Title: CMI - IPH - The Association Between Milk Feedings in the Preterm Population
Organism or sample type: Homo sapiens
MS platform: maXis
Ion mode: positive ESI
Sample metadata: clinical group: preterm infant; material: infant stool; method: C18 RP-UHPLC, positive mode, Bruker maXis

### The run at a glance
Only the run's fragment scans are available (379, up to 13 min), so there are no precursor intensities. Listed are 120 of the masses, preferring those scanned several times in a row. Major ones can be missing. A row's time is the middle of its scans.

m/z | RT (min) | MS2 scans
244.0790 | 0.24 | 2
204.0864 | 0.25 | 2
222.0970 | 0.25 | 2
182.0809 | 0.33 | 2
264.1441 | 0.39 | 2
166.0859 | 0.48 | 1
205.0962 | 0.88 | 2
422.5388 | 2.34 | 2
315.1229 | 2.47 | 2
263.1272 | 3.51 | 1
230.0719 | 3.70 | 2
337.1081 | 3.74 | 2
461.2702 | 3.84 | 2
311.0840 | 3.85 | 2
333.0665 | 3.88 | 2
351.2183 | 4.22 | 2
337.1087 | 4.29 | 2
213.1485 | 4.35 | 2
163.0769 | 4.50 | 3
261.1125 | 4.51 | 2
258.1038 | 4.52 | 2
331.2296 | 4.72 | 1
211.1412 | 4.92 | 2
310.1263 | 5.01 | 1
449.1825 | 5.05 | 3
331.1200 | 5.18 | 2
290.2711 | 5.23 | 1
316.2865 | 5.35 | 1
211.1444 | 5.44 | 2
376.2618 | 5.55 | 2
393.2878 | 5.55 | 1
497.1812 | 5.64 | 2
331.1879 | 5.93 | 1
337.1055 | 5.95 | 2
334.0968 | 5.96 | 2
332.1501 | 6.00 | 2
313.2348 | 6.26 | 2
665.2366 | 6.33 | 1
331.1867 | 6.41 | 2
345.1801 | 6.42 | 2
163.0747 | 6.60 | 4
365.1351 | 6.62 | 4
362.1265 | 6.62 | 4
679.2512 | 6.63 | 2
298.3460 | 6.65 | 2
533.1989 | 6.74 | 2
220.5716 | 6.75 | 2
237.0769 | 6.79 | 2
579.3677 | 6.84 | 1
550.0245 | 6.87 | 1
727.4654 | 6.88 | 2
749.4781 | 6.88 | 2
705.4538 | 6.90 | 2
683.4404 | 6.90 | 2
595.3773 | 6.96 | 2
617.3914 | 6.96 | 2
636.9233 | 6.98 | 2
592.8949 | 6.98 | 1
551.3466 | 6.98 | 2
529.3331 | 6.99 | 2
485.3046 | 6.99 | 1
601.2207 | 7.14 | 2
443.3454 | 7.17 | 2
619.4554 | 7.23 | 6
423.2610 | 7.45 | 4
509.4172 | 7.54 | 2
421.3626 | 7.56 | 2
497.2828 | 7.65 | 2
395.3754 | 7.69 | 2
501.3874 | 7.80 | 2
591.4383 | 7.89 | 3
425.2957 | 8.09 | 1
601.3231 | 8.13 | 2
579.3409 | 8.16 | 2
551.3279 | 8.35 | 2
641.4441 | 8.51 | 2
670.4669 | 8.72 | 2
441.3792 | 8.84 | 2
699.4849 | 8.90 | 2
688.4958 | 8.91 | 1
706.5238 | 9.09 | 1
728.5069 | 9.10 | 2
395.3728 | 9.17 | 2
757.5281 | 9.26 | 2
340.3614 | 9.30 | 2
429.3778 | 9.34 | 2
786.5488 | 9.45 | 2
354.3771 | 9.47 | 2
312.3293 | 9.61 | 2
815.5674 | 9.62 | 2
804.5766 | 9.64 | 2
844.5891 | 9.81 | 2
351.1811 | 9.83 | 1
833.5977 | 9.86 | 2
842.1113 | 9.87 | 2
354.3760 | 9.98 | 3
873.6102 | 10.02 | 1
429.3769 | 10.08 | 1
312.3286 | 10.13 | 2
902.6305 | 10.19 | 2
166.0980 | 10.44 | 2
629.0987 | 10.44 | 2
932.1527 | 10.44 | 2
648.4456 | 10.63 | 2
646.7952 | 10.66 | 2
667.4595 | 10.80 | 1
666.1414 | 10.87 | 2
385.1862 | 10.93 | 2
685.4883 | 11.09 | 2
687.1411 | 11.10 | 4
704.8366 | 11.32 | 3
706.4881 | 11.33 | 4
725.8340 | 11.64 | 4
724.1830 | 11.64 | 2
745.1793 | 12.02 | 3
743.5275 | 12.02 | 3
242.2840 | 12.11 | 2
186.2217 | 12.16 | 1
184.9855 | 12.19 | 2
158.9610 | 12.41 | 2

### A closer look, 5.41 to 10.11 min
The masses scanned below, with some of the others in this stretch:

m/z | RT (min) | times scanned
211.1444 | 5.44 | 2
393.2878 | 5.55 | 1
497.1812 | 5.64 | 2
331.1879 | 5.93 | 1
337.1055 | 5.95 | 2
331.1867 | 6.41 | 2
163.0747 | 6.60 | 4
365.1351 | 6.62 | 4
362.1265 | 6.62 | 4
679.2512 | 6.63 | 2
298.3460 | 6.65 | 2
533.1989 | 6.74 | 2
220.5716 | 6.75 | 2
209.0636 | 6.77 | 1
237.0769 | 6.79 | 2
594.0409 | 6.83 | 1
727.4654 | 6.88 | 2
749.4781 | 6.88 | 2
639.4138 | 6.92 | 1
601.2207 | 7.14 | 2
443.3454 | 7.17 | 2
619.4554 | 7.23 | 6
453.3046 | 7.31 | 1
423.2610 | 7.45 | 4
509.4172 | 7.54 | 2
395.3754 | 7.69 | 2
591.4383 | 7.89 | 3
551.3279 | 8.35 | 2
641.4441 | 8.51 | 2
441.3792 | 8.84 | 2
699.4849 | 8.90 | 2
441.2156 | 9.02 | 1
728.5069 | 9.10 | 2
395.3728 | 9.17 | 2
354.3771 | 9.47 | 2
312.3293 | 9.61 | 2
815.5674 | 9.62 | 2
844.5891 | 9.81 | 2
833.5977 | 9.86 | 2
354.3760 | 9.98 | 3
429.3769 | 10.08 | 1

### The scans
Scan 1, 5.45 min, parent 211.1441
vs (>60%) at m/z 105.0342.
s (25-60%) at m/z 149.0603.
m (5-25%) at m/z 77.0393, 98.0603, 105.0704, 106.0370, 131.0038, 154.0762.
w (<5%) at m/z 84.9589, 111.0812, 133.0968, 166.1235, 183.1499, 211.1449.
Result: Best ion formula, uncertain: C11H19N2O2+. Confidence 0.75.
Peak formulas, by exact mass: m/z 77.0393 C6H5+ | m/z 98.0603 C5H8NO+ | m/z 105.0342 C7H5O+ | m/z 105.0704 C8H9+ | m/z 183.1499 C10H19N2O+ (loss of CO) | m/z 211.1449 C11H19N2O2+ (precursor)

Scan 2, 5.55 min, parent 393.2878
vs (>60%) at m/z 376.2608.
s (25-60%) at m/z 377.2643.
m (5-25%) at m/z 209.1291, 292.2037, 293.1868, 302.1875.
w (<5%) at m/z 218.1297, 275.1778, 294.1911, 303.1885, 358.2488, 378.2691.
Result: Tentatively CC(C)(C)C(=O)Nc1cc(NC(=O)C(C)(C)C)cc(NC(=O)C(C)(C)C)c1 (C21H33N3O3, [M+NH4]+). Confidence 0.67. Class: Benzene and substituted derivatives.
Peak formulas, by exact mass: m/z 209.1291 C11H17N2O2+ | m/z 292.2037 C16H26N3O2+ | m/z 293.1868 C16H25N2O3+ | m/z 376.2608 C21H34N3O3+ (loss of NH3)
Ranked candidates for C21H33N3O3 [M+NH4]+: CC(C)(C)C(=O)Nc1cc(NC(=O)C(C)(C)C)cc(NC(=O)C(C)(C)C)c1, p=67% | N-[3,5-bis(2-methylbutanoylamino)phenyl]-2-methylbutanamide, CCC(C)C(=O)Nc1cc(NC(=O)C(C)CC)cc(NC(=O)C(C)CC)c1, p=5% | something else, p=28%

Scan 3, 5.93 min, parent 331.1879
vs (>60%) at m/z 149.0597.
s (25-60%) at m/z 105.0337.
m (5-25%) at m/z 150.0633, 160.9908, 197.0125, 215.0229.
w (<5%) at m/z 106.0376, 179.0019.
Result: Tentatively 2-(2-heptoxyethoxy)ethyl benzoate, CCCCCCCOCCOCCOC(=O)c1ccccc1 (C18H28O4, [M+Na]+). Confidence 0.57.
Peak formulas, by exact mass: m/z 105.0337 C7H5O+ | m/z 149.0597 C9H9O2+
Ranked candidates for C18H28O4 [M+Na]+: 2-(2-heptoxyethoxy)ethyl benzoate, CCCCCCCOCCOCCOC(=O)c1ccccc1, p=57% | something else, p=43%

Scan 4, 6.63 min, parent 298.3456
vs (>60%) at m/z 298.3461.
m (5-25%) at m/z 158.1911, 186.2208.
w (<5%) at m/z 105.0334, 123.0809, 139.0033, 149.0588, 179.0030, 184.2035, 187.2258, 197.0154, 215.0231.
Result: Composition C20H44N+; not identified further. Confidence 0.94. Class: Organonitrogen compounds. A better scan would help confirm this.
Peak formulas, by exact mass: m/z 158.1911 C10H24N+ | m/z 186.2208 C12H28N+ | m/z 298.3461 C20H44N+ (precursor)

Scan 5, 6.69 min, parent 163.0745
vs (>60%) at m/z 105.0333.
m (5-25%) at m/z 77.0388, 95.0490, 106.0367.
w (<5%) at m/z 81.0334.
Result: Ion C10H11O2+, likely [M+H]+ of C10H10O2; structure open. A better scan would help confirm this. Confidence 0.89.
Peak formulas, by exact mass: m/z 77.0388 C6H5+ (loss of C4H6O2) | m/z 95.0490 C6H7O+ (loss of C4H4O) | m/z 105.0333 C7H5O+ (loss of C3H6O)
Ranked candidates for C10H10O2 [M+H]+: Benzoylacetone, CC(=O)CC(=O)c1ccccc1, p=35% | cyclopropyl benzoate, O=C(OC1CC1)c1ccccc1, p=7% | Allyl benzoate, C=CCOC(=O)c1ccccc1, p=6% | something else, p=52%

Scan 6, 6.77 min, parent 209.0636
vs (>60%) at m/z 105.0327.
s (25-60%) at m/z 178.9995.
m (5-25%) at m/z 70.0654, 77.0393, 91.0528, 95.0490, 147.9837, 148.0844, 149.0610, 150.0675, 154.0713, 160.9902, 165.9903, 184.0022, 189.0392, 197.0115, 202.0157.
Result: The ion at 105.0327 would be the monomer if this is a proton-bound dimer. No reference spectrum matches. Formula candidates: C11H13O2S+ 0.50.

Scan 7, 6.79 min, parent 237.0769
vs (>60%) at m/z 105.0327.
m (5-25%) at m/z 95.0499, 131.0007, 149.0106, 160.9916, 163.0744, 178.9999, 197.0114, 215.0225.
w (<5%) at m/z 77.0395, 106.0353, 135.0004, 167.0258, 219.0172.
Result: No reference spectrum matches. Formula candidates: C12H14ClN2O+ 0.14. Losses from the precursor: C5H8O4 to 105.0327.

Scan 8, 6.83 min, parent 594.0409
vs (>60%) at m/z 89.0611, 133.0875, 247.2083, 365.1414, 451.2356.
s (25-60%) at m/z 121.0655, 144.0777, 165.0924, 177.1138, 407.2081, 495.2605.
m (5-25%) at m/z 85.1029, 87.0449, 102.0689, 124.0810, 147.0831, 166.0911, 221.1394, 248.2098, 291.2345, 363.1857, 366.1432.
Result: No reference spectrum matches. No formula scored well. By mass alone: 89.0611 C4H9O2+, 87.0449 C4H7O2+, 85.1029 C6H13+. Commonly read as 89.0611 (polyethylene glycol unit), though other structures fit.

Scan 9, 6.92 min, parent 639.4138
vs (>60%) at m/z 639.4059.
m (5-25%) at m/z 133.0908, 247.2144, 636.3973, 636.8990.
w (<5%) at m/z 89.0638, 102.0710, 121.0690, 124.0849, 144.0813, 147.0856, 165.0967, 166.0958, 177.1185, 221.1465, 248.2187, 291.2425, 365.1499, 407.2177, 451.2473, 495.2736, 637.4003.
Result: Best ion formula, uncertain: C33H60NaO10+. A better scan would help confirm this.

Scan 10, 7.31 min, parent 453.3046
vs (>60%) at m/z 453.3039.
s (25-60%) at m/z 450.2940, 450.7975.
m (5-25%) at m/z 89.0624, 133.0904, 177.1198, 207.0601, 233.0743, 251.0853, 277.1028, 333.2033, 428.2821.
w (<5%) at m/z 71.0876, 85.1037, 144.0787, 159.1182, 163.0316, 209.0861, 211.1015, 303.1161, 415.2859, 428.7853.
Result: Best ion formula, uncertain: C22H45O9+. This spectrum alone may not be enough to confirm it. Some main peaks are unassigned, so the spectrum may be mixed.

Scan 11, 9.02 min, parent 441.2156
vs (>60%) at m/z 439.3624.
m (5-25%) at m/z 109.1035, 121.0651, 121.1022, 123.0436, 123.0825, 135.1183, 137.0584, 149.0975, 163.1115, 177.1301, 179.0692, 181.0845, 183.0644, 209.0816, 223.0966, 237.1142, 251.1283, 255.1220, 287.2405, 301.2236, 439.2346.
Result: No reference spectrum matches. No formula scored well. By mass alone: 135.1183 C10H15+, 121.1022 C9H13+.

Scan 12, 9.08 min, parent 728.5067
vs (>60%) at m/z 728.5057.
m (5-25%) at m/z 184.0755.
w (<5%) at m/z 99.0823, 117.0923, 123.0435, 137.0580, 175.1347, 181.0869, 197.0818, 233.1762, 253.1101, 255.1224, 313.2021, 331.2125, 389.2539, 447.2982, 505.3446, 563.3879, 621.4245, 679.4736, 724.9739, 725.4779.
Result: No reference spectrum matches. Formula candidates: C43H70NO8+ 0.14. By mass alone: 99.0823 C6H11O+.

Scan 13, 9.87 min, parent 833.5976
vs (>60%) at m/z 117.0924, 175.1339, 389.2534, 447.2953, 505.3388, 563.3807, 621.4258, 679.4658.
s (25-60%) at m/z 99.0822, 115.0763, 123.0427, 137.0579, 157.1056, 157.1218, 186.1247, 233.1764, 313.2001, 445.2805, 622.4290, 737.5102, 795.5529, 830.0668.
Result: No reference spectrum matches. No formula scored well. By mass alone: 99.0822 C6H11O+.

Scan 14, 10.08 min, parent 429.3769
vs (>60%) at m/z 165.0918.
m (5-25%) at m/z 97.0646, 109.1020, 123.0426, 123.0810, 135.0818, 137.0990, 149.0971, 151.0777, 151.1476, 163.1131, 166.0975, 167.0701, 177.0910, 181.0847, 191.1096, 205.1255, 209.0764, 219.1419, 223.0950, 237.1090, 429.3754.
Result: Composition C29H49O2+; not identified further. A better scan would help confirm this. Confidence 0.92.
Peak formulas, by exact mass: m/z 97.0646 C6H9O+ | m/z 109.1020 C8H13+ | m/z 123.0426 C7H7O2+ | m/z 123.0810 C8H11O+ | m/z 135.0818 C9H11O+ | m/z 149.0971 C10H13O+ | m/z 151.1476 C11H19+ | m/z 163.1131 C11H15O+ | m/z 165.0918 C10H13O2+ | m/z 177.0910 C11H13O2+ | m/z 429.3754 C29H49O2+ (precursor)

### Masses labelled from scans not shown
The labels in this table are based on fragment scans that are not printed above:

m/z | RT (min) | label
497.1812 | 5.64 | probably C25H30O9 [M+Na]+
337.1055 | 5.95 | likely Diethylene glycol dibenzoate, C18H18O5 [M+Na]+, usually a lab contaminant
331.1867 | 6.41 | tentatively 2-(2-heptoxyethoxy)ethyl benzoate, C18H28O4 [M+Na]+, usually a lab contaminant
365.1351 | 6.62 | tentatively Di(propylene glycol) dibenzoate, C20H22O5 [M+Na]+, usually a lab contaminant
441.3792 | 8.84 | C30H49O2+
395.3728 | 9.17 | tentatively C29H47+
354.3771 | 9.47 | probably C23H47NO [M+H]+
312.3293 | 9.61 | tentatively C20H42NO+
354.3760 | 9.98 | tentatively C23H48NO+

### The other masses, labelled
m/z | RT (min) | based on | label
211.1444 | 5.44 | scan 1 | tentatively C11H19N2O2+
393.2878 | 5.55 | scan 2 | tentatively CC(C)(C)C(=O)Nc1cc(NC(=O)C(C)(C)C)cc(NC(=O)C(C)(C)C)c1, C21H33N3O3 [M+NH4]+, usually a lab contaminant
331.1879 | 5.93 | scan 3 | tentatively 2-(2-heptoxyethoxy)ethyl benzoate, C18H28O4 [M+Na]+, usually a lab contaminant
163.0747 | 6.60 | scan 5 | probably C10H10O2 [M+H]+
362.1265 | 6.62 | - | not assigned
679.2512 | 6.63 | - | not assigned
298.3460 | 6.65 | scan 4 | probably C20H44N+
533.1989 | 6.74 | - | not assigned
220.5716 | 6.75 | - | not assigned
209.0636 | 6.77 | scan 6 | not assigned
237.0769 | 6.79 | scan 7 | not assigned
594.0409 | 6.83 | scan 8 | not assigned
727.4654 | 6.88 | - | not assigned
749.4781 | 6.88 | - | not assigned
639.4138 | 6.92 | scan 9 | tentatively C33H60NaO10+
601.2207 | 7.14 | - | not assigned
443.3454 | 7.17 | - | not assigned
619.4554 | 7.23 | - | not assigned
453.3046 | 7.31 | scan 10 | tentatively C22H45O9+ (the spectrum may be mixed)
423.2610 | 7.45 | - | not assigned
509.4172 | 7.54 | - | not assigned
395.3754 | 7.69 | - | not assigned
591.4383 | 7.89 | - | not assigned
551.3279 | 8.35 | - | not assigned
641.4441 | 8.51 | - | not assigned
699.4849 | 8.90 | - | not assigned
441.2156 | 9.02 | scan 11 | not assigned
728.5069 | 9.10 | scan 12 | not assigned
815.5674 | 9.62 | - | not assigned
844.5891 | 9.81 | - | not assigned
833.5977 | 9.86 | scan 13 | not assigned
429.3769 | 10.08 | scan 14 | probably C29H49O2+